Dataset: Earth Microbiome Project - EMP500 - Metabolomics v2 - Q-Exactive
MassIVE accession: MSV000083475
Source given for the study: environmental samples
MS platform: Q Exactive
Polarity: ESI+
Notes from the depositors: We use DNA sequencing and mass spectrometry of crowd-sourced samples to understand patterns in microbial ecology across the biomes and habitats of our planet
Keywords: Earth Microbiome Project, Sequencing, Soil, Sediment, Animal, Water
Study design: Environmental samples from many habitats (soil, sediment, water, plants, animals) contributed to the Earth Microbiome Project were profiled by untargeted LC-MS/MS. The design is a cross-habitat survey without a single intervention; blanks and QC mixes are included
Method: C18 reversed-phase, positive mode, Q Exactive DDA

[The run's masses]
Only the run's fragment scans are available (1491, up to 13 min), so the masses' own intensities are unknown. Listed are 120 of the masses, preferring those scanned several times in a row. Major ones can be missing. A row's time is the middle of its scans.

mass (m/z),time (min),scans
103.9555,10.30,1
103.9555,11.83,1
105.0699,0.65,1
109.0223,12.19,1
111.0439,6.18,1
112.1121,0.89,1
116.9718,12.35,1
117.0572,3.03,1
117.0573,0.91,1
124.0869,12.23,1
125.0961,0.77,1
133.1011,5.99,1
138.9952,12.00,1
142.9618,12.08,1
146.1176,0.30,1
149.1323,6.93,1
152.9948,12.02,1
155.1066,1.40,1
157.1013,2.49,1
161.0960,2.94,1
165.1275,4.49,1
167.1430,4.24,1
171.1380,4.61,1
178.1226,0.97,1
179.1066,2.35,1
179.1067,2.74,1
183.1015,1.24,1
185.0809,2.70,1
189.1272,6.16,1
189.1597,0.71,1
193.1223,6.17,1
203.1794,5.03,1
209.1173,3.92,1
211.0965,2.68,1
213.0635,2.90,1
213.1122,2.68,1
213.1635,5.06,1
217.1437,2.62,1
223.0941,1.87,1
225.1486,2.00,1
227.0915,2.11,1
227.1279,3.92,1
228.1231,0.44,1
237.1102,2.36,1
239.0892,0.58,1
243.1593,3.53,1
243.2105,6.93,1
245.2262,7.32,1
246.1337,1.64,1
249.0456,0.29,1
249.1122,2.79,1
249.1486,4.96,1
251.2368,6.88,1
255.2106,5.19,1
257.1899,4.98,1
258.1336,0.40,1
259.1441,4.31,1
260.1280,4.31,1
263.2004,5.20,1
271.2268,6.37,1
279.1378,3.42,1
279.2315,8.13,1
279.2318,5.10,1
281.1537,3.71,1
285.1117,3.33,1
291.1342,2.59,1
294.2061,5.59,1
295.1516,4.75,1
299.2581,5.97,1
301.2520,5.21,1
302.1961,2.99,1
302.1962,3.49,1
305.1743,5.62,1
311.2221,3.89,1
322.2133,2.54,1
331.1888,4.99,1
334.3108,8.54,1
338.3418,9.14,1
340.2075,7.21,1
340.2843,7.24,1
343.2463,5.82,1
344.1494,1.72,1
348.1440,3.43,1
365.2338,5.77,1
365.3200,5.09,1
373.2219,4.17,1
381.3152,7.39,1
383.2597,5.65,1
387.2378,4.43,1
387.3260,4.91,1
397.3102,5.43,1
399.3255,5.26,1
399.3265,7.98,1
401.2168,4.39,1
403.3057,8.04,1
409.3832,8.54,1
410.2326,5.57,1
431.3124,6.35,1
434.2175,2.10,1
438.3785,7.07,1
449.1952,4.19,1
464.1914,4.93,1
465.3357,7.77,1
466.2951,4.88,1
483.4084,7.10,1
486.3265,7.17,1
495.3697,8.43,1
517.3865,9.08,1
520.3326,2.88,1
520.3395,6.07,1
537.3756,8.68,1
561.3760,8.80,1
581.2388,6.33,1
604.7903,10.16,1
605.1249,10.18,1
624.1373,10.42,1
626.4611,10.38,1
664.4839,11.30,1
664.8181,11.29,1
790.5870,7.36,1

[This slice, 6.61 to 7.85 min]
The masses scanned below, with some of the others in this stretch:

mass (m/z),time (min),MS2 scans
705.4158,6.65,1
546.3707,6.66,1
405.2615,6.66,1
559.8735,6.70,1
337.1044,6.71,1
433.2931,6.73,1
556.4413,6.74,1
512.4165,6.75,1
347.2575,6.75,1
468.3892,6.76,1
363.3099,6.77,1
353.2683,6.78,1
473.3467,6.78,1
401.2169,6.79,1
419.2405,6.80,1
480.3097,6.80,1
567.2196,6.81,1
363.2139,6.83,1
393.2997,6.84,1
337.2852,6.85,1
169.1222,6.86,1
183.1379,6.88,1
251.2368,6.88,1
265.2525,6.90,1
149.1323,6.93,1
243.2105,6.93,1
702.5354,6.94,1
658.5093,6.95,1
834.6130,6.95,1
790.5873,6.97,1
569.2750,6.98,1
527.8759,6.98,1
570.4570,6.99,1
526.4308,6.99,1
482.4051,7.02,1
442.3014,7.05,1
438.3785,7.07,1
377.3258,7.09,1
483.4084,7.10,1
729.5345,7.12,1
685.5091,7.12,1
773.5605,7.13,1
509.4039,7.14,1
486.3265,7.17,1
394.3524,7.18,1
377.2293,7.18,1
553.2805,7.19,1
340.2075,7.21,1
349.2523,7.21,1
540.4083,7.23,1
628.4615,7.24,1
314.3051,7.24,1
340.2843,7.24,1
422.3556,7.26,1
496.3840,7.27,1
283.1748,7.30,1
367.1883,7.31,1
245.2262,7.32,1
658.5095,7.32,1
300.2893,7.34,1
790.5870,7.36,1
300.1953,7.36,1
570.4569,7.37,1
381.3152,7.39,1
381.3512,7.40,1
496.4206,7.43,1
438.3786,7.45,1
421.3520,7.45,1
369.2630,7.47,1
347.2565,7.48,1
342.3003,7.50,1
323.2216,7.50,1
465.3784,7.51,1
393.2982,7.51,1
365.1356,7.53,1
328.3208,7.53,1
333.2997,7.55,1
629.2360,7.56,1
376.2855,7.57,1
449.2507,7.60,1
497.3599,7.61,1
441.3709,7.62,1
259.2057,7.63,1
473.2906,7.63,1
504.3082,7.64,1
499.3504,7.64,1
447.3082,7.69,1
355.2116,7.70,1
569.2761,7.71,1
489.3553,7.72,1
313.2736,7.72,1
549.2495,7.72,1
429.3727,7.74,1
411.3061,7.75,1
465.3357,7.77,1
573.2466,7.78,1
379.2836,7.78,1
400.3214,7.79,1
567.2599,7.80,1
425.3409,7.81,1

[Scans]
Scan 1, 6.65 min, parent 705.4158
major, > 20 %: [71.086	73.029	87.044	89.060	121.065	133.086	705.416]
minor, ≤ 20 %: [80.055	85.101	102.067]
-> Low-mass fragments fit 133.086 C6H13O3+, 121.065 C8H9O+, 89.060 C4H9O2+, 87.044 C4H7O2+, 85.101 C6H13+, 73.029 C3H5O2+, 71.086 C5H11+. Commonly read as 133.086 (polyethylene glycol unit), 89.060 (polyethylene glycol unit), though other structures fit.

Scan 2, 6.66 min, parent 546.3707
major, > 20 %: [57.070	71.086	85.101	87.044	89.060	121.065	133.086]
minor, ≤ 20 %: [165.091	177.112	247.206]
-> Low-mass fragments fit 133.086 C6H13O3+, 121.065 C8H9O+, 89.060 C4H9O2+, 87.044 C4H7O2+, 85.101 C6H13+, 71.086 C5H11+, 57.070 C4H9+. Commonly read as 133.086 (polyethylene glycol unit), 89.060 (polyethylene glycol unit), though other structures fit.

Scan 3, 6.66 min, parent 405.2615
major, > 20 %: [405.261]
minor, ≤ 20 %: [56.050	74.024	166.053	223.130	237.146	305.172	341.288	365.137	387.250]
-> Likely formula C22H38O5 ([M+Na]+, ion C22H38NaO5+). A better scan would help confirm this.
Structure candidates for C22H38O5 [M+Na]+, most likely first:
- 0.11 CCCCCC(C=CC1C(OC)CC(O)C1CC=CCCCC(=O)O)OC
- 0.06 COC1(C=CCCCCCCO)CCCC1(CC=CCCCC(=O)O)OC
- 0.03 COC1CCC(CC=CCCCC(=O)O)(OC)C1C=CCCCCCCO
- 0.80 other
Peak formulas, by exact mass:
- m/z 223.130 C11H20NaO3+
- m/z 237.146 C12H22NaO3+
- m/z 305.172 C16H26NaO4+
- m/z 387.250 C22H36NaO4+ loss of H2O
- m/z 405.261 C22H38NaO5+ (precursor)

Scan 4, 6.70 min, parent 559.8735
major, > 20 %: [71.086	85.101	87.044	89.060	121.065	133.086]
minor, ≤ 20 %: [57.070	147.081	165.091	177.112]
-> Low-mass fragments fit 133.086 C6H13O3+, 121.065 C8H9O+, 89.060 C4H9O2+, 87.044 C4H7O2+, 85.101 C6H13+, 71.086 C5H11+, 57.070 C4H9+. Commonly read as 133.086 (polyethylene glycol unit), 89.060 (polyethylene glycol unit), though other structures fit.

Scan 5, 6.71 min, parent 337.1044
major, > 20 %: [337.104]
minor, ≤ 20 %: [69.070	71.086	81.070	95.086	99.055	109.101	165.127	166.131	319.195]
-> Likely formula C18H18O5 ([M+Na]+, ion C18H18NaO5+).
Peak formulas, by exact mass:
- m/z 69.070 C5H9+
- m/z 71.086 C5H11+
- m/z 81.070 C6H9+
- m/z 95.086 C7H11+
- m/z 109.101 C8H13+
- m/z 337.104 C18H18NaO5+ (precursor)

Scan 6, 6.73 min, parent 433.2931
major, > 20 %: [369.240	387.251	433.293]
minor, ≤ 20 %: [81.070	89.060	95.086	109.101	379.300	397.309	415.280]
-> Neutral losses: C2H6O to 387.251. Low-mass fragments fit 109.101 C8H13+, 95.086 C7H11+, 89.060 C4H9O2+, 81.070 C6H9+. Formula candidates: C24H42NaO5+ 0.10.

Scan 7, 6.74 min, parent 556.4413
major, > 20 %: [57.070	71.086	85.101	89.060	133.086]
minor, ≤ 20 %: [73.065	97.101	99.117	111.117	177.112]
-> [M+NH4]+ of C28H58O9; probably Octaethylene glycol monododecyl ether, CCCCCCCCCCCCOCCOCCOCCOCCOCCOCCOCCOCCO or a near isomer. Likely class: Organooxygen compounds.
Peak formulas, by exact mass:
- m/z 57.070 C4H9+
- m/z 71.086 C5H11+
- m/z 73.065 C4H9O+
- m/z 85.101 C6H13+
- m/z 89.060 C4H9O2+
- m/z 97.101 C7H13+
- m/z 99.117 C7H15+
- m/z 111.117 C8H15+
- m/z 133.086 C6H13O3+
- m/z 177.112 C8H17O4+

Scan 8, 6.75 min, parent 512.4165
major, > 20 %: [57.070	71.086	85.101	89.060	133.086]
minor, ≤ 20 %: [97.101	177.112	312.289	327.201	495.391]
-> Tentatively Dodecylheptaglycol, CCCCCCCCCCCCOCCOCCOCCOCCOCCOCCOCCO or a related isomer (C26H54O8, [M+NH4]+). Likely class: Organooxygen compounds.
Peak formulas, by exact mass:
- m/z 57.070 C4H9+
- m/z 71.086 C5H11+
- m/z 85.101 C6H13+
- m/z 89.060 C4H9O2+
- m/z 97.101 C7H13+
- m/z 133.086 C6H13O3+
- m/z 177.112 C8H17O4+
- m/z 327.201 C14H31O8+

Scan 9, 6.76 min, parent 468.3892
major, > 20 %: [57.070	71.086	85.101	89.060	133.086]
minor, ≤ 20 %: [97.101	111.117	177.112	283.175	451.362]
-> Tentatively Hexaethylene glycol monododecyl ether, CCCCCCCCCCCCOCCOCCOCCOCCOCCOCCO or a related isomer (C24H50O7, [M+NH4]+). Likely class: Organooxygen compounds.
Peak formulas, by exact mass:
- m/z 57.070 C4H9+
- m/z 71.086 C5H11+
- m/z 85.101 C6H13+
- m/z 97.101 C7H13+
- m/z 111.117 C8H15+
- m/z 283.175 C12H27O7+
- m/z 451.362 C24H51O7+ loss of NH3

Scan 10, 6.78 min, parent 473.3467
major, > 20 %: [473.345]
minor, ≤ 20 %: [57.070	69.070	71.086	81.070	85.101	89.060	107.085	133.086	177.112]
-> Tentative composition C24H50NaO7+.
Structure candidates for C24H50O7 [M+Na]+, most likely first:
- 0.20 CCCCCCCCCCOCCOCCOCCOCCOCCOCCOCC
- 0.19 Hexaethylene glycol monododecyl ether, CCCCCCCCCCCCOCCOCCOCCOCCOCCOCCO
- 0.61 other
Peak formulas, by exact mass:
- m/z 57.070 C4H9+
- m/z 69.070 C5H9+
- m/z 71.086 C5H11+
- m/z 81.070 C6H9+
- m/z 85.101 C6H13+
- m/z 107.085 C8H11+
- m/z 473.345 C24H50NaO7+ (precursor)

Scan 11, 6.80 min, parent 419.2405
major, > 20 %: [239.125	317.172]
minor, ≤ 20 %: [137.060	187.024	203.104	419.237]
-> Likely formula C22H36O6 ([M+Na]+, ion C22H36NaO6+).
Peak formulas, by exact mass:
- m/z 137.060 C8H9O2+
- m/z 187.024 C7H7O6+
- m/z 203.104 C11H16NaO2+
- m/z 239.125 C11H20NaO4+
- m/z 317.172 C17H26NaO4+
- m/z 419.237 C22H36NaO6+ (precursor)

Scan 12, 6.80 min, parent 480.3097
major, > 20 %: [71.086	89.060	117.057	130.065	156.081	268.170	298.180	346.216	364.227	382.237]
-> Low-mass fragments fit 156.081 C11H10N+, 130.065 C9H8N+, 89.060 C4H9O2+, 71.086 C5H11+. Commonly read as 130.065 (indole methylene), 89.060 (polyethylene glycol unit), though other structures fit.

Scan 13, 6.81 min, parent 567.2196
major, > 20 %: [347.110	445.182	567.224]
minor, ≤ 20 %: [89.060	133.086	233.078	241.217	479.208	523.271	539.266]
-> Low-mass fragments fit 133.086 C6H13O3+, 89.060 C4H9O2+. Commonly read as 89.060 (polyethylene glycol unit), though other structures fit. Formula candidates: C29H36NaO10+ 0.34.

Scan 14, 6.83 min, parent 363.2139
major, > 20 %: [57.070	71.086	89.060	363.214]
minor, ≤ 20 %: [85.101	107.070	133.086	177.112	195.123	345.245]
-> Likely formula C19H32O5 ([M+Na]+, ion C19H32NaO5+). Another ion of the same compound would help confirm this.
Peak formulas, by exact mass:
- m/z 57.070 C4H9+
- m/z 71.086 C5H11+
- m/z 85.101 C6H13+
- m/z 107.070 C4H11O3+
- m/z 195.123 C8H19O5+
- m/z 363.214 C19H32NaO5+ (precursor)

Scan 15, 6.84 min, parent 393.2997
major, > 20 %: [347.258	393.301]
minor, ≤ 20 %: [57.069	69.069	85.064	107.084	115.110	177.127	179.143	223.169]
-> Tentative composition C24H41O4+.
Peak formulas, by exact mass:
- m/z 57.069 C4H9+
- m/z 69.069 C5H9+
- m/z 177.127 C12H17O+
- m/z 179.143 C12H19O+
- m/z 223.169 C14H23O2+
- m/z 347.258 C22H35O3+ loss of C2H6O
- m/z 393.301 C24H41O4+ (precursor)

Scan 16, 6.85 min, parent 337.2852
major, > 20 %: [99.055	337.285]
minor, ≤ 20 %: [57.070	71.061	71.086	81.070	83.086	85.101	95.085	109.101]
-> Tentative composition C23H38Na+. Another ion of the same compound would help confirm this.

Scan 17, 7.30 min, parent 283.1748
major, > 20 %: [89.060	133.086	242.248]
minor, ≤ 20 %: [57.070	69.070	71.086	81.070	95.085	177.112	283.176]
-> [M+H]+ of C12H26O7, probably Hexaethylene glycol, OCCOCCOCCOCCOCCOCCO. Likely class: Organooxygen compounds.
Structure candidates for C12H26O7 [M+H]+, most likely first:
- 0.82 Hexaethylene glycol, OCCOCCOCCOCCOCCOCCO
- 0.18 other
Peak formulas, by exact mass:
- m/z 57.070 C4H9+
- m/z 69.070 C5H9+
- m/z 71.086 C5H11+
- m/z 81.070 C6H9+
- m/z 89.060 C4H9O2+ (*CCOCCO)
- m/z 95.085 C7H11+
- m/z 133.086 C6H13O3+ (*CCOCCOCCO)
- m/z 177.112 C8H17O4+ (*CCOCCOCCOCCO)
- m/z 283.176 C12H27O7+ (precursor)

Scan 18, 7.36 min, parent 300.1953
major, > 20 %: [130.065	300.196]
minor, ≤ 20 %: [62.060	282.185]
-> Ion formula C19H26NO2+; adduct and structure open.
Peak formulas, by exact mass:
- m/z 62.060 C2H8NO+
- m/z 130.065 C9H8N+
- m/z 282.185 C19H24NO+ loss of H2O
- m/z 300.196 C19H26NO2+ (precursor)

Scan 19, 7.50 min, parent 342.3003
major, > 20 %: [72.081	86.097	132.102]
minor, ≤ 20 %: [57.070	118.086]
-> [M+H]+ of Leu-C14:0 (C20H39NO3); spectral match. CCCCCCCCCCCCCC(=O)NC(CC(C)C)C(=O)O Branching and double-bond position are not determined by this spectrum.
Peak formulas, by exact mass:
- m/z 57.070 C4H9+
- m/z 86.097 C5H12N+
- m/z 132.102 C6H14NO2+

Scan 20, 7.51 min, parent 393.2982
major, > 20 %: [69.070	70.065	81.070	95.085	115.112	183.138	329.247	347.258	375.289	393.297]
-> Low-mass fragments fit 115.112 C7H15O+, 95.085 C7H11+, 81.070 C6H9+, 70.065 C4H8N+, 69.070 C5H9+. Commonly read as 70.065 (proline immonium), though other structures fit.

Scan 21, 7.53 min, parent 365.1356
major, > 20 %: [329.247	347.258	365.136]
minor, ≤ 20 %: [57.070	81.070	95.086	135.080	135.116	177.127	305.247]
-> Tentative composition C20H22NaO5+. A better scan would help confirm this.

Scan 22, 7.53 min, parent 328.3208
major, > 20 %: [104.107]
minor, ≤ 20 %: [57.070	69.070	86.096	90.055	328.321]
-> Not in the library, but it fragments like Pentadecanoyl Ethanolamide (CCCCCCCCCCCCCCC(=O)NCCO) offset by +42.0470 = +C3H6. 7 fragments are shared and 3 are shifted. That gives C20H41NO2 ([M+H]+). Reads as C3H6 more (longer chain). The link is tentative.
Peak formulas, by exact mass:
- m/z 57.070 C4H9+
- m/z 69.070 C5H9+
- m/z 104.107 C5H14NO+
- m/z 328.321 C20H42NO2+ (precursor)

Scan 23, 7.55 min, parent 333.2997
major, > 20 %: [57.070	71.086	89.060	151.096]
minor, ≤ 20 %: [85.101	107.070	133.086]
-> Tentatively 2-[2-(2-tridecoxyethoxy)ethoxy]ethanol, CCCCCCCCCCCCCOCCOCCOCCO or a related isomer (C19H40O4, [M+H]+). Likely class: Organooxygen compounds.
Peak formulas, by exact mass:
- m/z 57.070 C4H9+
- m/z 71.086 C5H11+
- m/z 85.101 C6H13+
- m/z 107.070 C4H11O3+
- m/z 151.096 C6H15O4+

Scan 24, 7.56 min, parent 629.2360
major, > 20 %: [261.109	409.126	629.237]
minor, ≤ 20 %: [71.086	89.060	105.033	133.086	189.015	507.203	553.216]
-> Likely formula C34H38O10 ([M+Na]+, ion C34H38NaO10+).
Peak formulas, by exact mass:
- m/z 71.086 C5H11+
- m/z 105.033 C7H5O+
- m/z 189.015 C8H6NaO4+
- m/z 261.109 C13H18NaO4+
- m/z 409.126 C21H22NaO7+
- m/z 629.237 C34H38NaO10+ (precursor)

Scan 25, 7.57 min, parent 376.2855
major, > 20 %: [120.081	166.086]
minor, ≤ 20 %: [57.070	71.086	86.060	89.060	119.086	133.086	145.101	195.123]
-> Tentative: N-Tetradecanoylphenylalanine (C23H37NO3, [M+H]+), C(CCCC)CCCCCCCCC(=O)NC(Cc1ccccc1)C(=O)O, or a close isomer. The spectrum does not place double bonds or branches.
Peak formulas, by exact mass:
- m/z 57.070 C4H9+
- m/z 71.086 C5H11+
- m/z 120.081 C8H10N+
- m/z 166.086 C9H12NO2+

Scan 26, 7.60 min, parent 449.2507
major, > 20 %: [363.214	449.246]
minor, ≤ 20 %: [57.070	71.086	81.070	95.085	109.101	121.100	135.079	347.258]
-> Low-mass fragments fit 95.085 C7H11+, 81.070 C6H9+, 71.086 C5H11+, 57.070 C4H9+. Formula candidates: C23H38NaO7+ 0.22.

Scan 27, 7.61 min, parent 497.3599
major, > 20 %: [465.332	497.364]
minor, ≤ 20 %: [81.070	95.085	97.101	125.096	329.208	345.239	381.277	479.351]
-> Low-mass fragments fit 125.096 C8H13O+, 97.101 C7H13+, 95.085 C7H11+, 81.070 C6H9+. Formula candidates: C27H49N2O6+ 0.12.

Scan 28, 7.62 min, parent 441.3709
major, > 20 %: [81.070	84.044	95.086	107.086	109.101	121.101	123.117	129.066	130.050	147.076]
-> Tentative composition C30H49O2+. A better scan would help confirm this.
Peak formulas, by exact mass:
- m/z 81.070 C6H9+
- m/z 95.086 C7H11+
- m/z 107.086 C8H11+
- m/z 109.101 C8H13+
- m/z 123.117 C9H15+

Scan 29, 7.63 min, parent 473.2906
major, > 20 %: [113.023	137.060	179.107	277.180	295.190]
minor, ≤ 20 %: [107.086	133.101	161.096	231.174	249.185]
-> Tentative composition C28H41O6+. A better scan would help confirm this.
Peak formulas, by exact mass:
- m/z 107.086 C8H11+
- m/z 113.023 C5H5O3+
- m/z 133.101 C10H13+
- m/z 137.060 C8H9O2+
- m/z 161.096 C11H13O+
- m/z 179.107 C11H15O2+
- m/z 231.174 C16H23O+
- m/z 249.185 C16H25O2+
- m/z 277.180 C17H25O3+
- m/z 295.190 C17H27O4+

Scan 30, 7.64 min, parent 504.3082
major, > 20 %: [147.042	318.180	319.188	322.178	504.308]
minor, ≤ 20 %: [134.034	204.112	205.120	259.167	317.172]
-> Tentative composition C27H47KNO5+. Another ion of the same compound would help confirm this.

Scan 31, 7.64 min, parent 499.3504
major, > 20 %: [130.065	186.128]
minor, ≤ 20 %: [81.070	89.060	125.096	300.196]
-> Low-mass fragments fit 130.065 C9H8N+, 89.060 C4H9O2+, 81.070 C6H9+. Commonly read as 130.065 (indole methylene), though other structures fit. Formula candidates: C28H48N2NaO4+ 0.10.

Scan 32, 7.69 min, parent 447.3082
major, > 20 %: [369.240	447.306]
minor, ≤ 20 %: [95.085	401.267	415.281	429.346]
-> Tentative composition C25H44NaO5+.
Peak formulas, by exact mass:
- m/z 95.085 C7H11+
- m/z 401.267 C23H38NaO4+ loss of C2H6O
- m/z 415.281 C24H40NaO4+ loss of CH4O
- m/z 447.306 C25H44NaO5+ (precursor)

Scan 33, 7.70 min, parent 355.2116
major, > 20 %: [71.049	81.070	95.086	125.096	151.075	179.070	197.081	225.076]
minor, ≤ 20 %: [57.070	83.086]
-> Likely formula C19H30O6 ([M+H]+, ion C19H31O6+).
Peak formulas, by exact mass:
- m/z 57.070 C4H9+
- m/z 71.049 C4H7O+
- m/z 81.070 C6H9+
- m/z 83.086 C6H11+
- m/z 95.086 C7H11+
- m/z 125.096 C8H13O+
- m/z 151.075 C9H11O2+
- m/z 179.070 C10H11O3+
- m/z 197.081 C10H13O4+
- m/z 225.076 C11H13O5+

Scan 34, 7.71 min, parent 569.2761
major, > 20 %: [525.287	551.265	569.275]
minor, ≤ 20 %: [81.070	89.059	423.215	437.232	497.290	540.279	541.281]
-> Likely formula C33H36N4O5 ([M+H]+, ion C33H37N4O5+).
Structure candidates for C33H36N4O5 [M+H]+, most likely first:
- 0.14 C=CC1C2=Cc3[nH]c(c(CCC(=O)O)c3C)C=c3[nH]c(c(C)c3CCC(=O)O)=Cc3[nH]c(c(=CO)c3C)=CC(=C1C)N2
- 0.10 C=Cc1c2[nH]c(c1C)C=C1NC(=C(C=O)c3[nH]c(c(C)c3C(=O)O)C=c3[nH]c(c(C)c3CC)=C2)C(CCC(=O)O)C1C
- 0.09 COC(=O)CCC1C2=C3c4[nH]c(c(C)c4C(=O)C3C(=O)O)C=c3[nH]c(c(C)c3C)=Cc3[nH]c(c(C)c3C)C=C(N2)C1C
- 0.06 C=Cc1c2[nH]c(c1C)C=C1NC(=Cc3[nH]c(c(C)c3C(=O)O)C=c3[nH]c(c(C)c3CC)=C2C=O)C(CCC(=O)O)C1C
- 0.61 other
Peak formulas, by exact mass:
- m/z 81.070 C6H9+
- m/z 423.215 C24H29N3O4+•
- m/z 437.232 C27H33O5+
- m/z 497.290 C31H37N4O2+ loss of C2O3
- m/z 525.287 C32H37N4O3+ loss of CO2
- m/z 541.281 C32H37N4O4+ loss of CO
- m/z 551.265 C33H35N4O4+ loss of H2O
- m/z 569.275 C33H37N4O5+ (precursor)

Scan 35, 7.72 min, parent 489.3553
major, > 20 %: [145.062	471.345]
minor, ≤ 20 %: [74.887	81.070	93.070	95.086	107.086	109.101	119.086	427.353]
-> Tentative composition C28H50NaO5+.
Peak formulas, by exact mass:
- m/z 81.070 C6H9+
- m/z 93.070 C7H9+
- m/z 95.086 C7H11+
- m/z 107.086 C8H11+
- m/z 109.101 C8H13+
- m/z 119.086 C9H11+
- m/z 145.062 C8H10NaO+
- m/z 427.353 C27H48NaO2+ loss of CH2O3
- m/z 471.345 C28H48NaO4+ loss of H2O

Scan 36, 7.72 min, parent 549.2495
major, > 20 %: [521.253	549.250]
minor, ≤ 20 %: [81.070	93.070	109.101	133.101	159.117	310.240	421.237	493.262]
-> Tentative composition C33H33N4O4+. Another ion of the same compound would help confirm this.
Peak formulas, by exact mass:
- m/z 81.070 C6H9+
- m/z 93.070 C7H9+
- m/z 109.101 C8H13+
- m/z 133.101 C10H13+
- m/z 159.117 C12H15+
- m/z 521.253 C32H33N4O3+ loss of CO
- m/z 549.250 C33H33N4O4+ (precursor)

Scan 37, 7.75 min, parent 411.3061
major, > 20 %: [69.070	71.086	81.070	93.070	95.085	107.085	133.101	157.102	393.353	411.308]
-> Low-mass fragments fit 157.102 C12H13+, 133.101 C10H13+, 107.085 C8H11+, 95.085 C7H11+, 93.070 C7H9+, 81.070 C6H9+, 71.086 C5H11+, 69.070 C5H9+.

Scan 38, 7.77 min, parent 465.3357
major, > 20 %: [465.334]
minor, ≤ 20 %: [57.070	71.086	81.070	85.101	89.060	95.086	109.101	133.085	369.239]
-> Tentative composition C29H46NaO3+. Another ion of the same compound would help confirm this.
Peak formulas, by exact mass:
- m/z 57.070 C4H9+
- m/z 71.086 C5H11+
- m/z 81.070 C6H9+
- m/z 85.101 C6H13+
- m/z 95.086 C7H11+
- m/z 109.101 C8H13+
- m/z 369.239 C22H34NaO3+ loss of C7H12
- m/z 465.334 C29H46NaO3+ (precursor)

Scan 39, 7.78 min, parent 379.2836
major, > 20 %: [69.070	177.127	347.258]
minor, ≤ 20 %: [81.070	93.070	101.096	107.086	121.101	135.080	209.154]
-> Likely formula C23H38O4 ([M+H]+, ion C23H39O4+).
Peak formulas, by exact mass:
- m/z 69.070 C5H9+
- m/z 81.070 C6H9+
- m/z 93.070 C7H9+
- m/z 101.096 C6H13O+
- m/z 107.086 C8H11+
- m/z 135.080 C9H11O+
- m/z 177.127 C12H17O+
- m/z 209.154 C13H21O2+
- m/z 347.258 C22H35O3+ loss of CH4O

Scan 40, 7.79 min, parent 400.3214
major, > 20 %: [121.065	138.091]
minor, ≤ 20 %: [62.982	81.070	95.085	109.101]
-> Likely formula C26H41NO2 ([M+H]+, ion C26H42NO2+). Likely class: Phenols.
Peak formulas, by exact mass:
- m/z 81.070 C6H9+
- m/z 95.085 C7H11+
- m/z 109.101 C8H13+
- m/z 121.065 C8H9O+
- m/z 138.091 C8H12NO+

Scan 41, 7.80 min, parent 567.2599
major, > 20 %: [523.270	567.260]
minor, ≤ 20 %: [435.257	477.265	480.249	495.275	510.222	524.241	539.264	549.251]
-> Likely formula C33H34N4O5 ([M+H]+, ion C33H35N4O5+). A better scan would help confirm this.
Structure candidates for C33H34N4O5 [M+H]+, most likely first:
- 0.10 C=Cc1c2[nH]c(c1C)C=C1NC(=C3c4[nH]c(c(C)c4C(=O)C3C(=O)O)C=c3[nH]c(c(C)c3C)=C2)C(CCC(=O)O)C1C
- 0.09 C=Cc1c2[nH]c(c1C)C=C1NC(=C3c4[nH]c(c(C)c4C(=O)C3C(=O)O)C=c3cc(C)c([nH]3)=C2)C(CCC(=O)OC)C1C
- 0.07 C=Cc1c(C)c2[nH]c1=Cc1[nH]c(c(CC)c1C)CC1=C(C)c3c(O)oc(=O)c(c3=N1)=C1N=C(C=2)C(C)C1CCC(=O)O
- 0.06 C=Cc1c2[nH]c(c1C)C=c1[nH]c(c(C)c1C=O)=Cc1[nH]c(c(CCC(=O)O)c1C)C=c1[nH]c(c(C)c1CCC(=O)O)=C2
- 0.68 other
Peak formulas, by exact mass:
- m/z 477.265 C31H33N4O+ loss of C2H2O4
- m/z 495.275 C31H35N4O2+ loss of C2O3
- m/z 523.270 C32H35N4O3+ loss of CO2
- m/z 524.241 C31H32N4O4+•
- m/z 539.264 C32H35N4O4+ loss of CO
- m/z 549.251 C33H33N4O4+ loss of H2O
- m/z 567.260 C33H35N4O5+ (precursor)

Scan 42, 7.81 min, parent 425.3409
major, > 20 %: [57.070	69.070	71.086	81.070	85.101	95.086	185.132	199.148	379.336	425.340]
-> Neutral losses: CH2O2 to 379.336. Low-mass fragments fit 95.086 C7H11+, 85.101 C6H13+, 81.070 C6H9+, 71.086 C5H11+, 69.070 C5H9+, 57.070 C4H9+.

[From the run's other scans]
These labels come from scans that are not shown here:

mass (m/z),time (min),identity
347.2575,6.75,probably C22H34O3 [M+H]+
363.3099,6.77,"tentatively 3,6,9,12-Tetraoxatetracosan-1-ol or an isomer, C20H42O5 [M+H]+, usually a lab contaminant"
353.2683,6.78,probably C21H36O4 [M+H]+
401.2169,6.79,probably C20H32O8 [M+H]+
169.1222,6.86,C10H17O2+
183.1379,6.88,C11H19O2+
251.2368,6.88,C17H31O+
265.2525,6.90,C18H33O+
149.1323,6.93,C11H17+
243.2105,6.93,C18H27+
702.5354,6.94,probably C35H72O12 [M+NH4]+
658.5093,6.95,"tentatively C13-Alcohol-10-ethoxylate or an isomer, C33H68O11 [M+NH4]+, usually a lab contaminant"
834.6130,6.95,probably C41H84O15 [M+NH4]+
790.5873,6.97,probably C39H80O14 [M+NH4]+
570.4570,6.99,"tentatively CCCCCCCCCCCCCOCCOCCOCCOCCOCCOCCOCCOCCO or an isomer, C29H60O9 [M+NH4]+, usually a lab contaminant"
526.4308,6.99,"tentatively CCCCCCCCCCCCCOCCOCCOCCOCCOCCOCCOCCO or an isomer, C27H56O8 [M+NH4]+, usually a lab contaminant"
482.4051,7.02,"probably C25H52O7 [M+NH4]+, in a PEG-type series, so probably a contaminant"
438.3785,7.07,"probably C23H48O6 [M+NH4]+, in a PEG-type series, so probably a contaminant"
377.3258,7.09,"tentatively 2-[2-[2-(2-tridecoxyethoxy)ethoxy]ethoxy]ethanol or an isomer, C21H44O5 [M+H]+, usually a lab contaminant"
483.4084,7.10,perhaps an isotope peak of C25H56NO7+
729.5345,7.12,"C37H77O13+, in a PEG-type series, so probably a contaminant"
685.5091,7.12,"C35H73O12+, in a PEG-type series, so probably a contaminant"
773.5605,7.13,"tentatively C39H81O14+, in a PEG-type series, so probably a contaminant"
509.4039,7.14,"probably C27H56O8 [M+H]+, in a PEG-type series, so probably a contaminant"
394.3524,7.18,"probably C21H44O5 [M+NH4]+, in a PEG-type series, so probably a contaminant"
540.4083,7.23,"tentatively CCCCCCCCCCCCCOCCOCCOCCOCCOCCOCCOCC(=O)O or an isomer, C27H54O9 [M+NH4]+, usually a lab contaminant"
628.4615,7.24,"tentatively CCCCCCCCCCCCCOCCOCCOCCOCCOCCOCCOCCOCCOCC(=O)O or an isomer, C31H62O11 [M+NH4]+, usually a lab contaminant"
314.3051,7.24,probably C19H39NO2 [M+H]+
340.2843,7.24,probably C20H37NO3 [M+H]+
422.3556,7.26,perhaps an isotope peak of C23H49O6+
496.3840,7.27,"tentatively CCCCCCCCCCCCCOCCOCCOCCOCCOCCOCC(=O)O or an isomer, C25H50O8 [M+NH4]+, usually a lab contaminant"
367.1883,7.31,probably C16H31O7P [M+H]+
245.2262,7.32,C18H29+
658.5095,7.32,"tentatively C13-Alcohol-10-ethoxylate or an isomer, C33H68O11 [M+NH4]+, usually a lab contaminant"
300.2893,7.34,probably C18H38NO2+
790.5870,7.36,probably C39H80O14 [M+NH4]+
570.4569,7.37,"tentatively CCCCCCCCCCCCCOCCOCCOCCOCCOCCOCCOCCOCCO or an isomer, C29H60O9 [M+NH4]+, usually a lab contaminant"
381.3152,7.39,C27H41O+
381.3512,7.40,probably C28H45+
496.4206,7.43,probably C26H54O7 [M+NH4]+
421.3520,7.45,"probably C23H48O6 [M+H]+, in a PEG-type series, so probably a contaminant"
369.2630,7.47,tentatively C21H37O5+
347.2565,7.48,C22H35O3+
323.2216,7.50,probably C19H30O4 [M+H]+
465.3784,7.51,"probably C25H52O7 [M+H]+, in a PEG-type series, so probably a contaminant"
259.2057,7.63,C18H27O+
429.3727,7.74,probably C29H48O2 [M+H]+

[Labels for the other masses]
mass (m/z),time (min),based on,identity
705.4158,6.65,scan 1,unknown
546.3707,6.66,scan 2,unknown
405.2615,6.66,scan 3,probably C22H38O5 [M+Na]+
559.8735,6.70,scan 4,unknown
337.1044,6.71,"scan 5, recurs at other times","probably C18H18O5 [M+Na]+ (perhaps background, or a peak's tail)"
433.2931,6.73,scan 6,unknown
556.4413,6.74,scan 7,"likely Octaethylene glycol monododecyl ether or an isomer, C28H58O9 [M+NH4]+, usually a lab contaminant"
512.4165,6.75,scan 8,"tentatively Dodecylheptaglycol or an isomer, C26H54O8 [M+NH4]+, usually a lab contaminant"
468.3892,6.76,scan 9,"tentatively Hexaethylene glycol monododecyl ether or an isomer, C24H50O7 [M+NH4]+, usually a lab contaminant"
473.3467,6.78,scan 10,tentatively C24H50NaO7+
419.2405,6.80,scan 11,probably C22H36O6 [M+Na]+
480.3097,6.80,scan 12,unknown
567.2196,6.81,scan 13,unknown
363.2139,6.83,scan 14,probably C19H32O5 [M+Na]+
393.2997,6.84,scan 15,tentatively C24H41O4+
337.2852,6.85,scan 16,tentatively C23H38Na+
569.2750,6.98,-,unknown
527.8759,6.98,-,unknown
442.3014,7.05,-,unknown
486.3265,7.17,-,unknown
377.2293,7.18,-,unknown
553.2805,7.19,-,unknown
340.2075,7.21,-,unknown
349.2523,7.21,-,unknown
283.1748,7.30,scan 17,"likely Hexaethylene glycol, C12H26O7 [M+H]+, usually a lab contaminant"
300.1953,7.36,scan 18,C19H26NO2+
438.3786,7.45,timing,"probably [M+NH4]+ of the molecule that gives 421.3520 (C23H48O6), in a PEG-type series, so probably a contaminant"
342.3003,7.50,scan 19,"putatively Leu-C14:0 or an isomer, C20H39NO3 [M+H]+"
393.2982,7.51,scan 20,unknown
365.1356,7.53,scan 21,tentatively C20H22NaO5+
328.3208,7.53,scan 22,probably C20H41NO2 [M+H]+
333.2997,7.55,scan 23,"tentatively 2-[2-(2-tridecoxyethoxy)ethoxy]ethanol or an isomer, C19H40O4 [M+H]+, usually a lab contaminant"
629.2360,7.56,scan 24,probably C34H38O10 [M+Na]+
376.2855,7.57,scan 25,"tentatively N-Tetradecanoylphenylalanine or an isomer, C23H37NO3 [M+H]+"
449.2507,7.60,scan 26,unknown
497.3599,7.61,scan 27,unknown
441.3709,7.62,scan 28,tentatively C30H49O2+
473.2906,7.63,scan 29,tentatively C28H41O6+
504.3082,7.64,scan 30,tentatively C27H47KNO5+
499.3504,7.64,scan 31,unknown
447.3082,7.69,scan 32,tentatively C25H44NaO5+
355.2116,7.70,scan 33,probably C19H30O6 [M+H]+
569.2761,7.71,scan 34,probably C33H36N4O5 [M+H]+
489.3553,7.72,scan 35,tentatively C28H50NaO5+
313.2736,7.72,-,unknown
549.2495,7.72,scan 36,tentatively C33H33N4O4+
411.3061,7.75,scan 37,unknown
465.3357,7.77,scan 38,tentatively C29H46NaO3+
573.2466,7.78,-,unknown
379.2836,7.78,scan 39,probably C23H38O4 [M+H]+
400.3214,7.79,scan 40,probably C26H41NO2 [M+H]+
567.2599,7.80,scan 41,probably C33H34N4O5 [M+H]+
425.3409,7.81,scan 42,unknown

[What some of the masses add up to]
- At 7.45 min, 2 masses probably come from one molecule, C23H48O6, in a PEG-type series, so probably a contaminant: 421.3520 [M+H]+ and 438.3786 [M+NH4]+.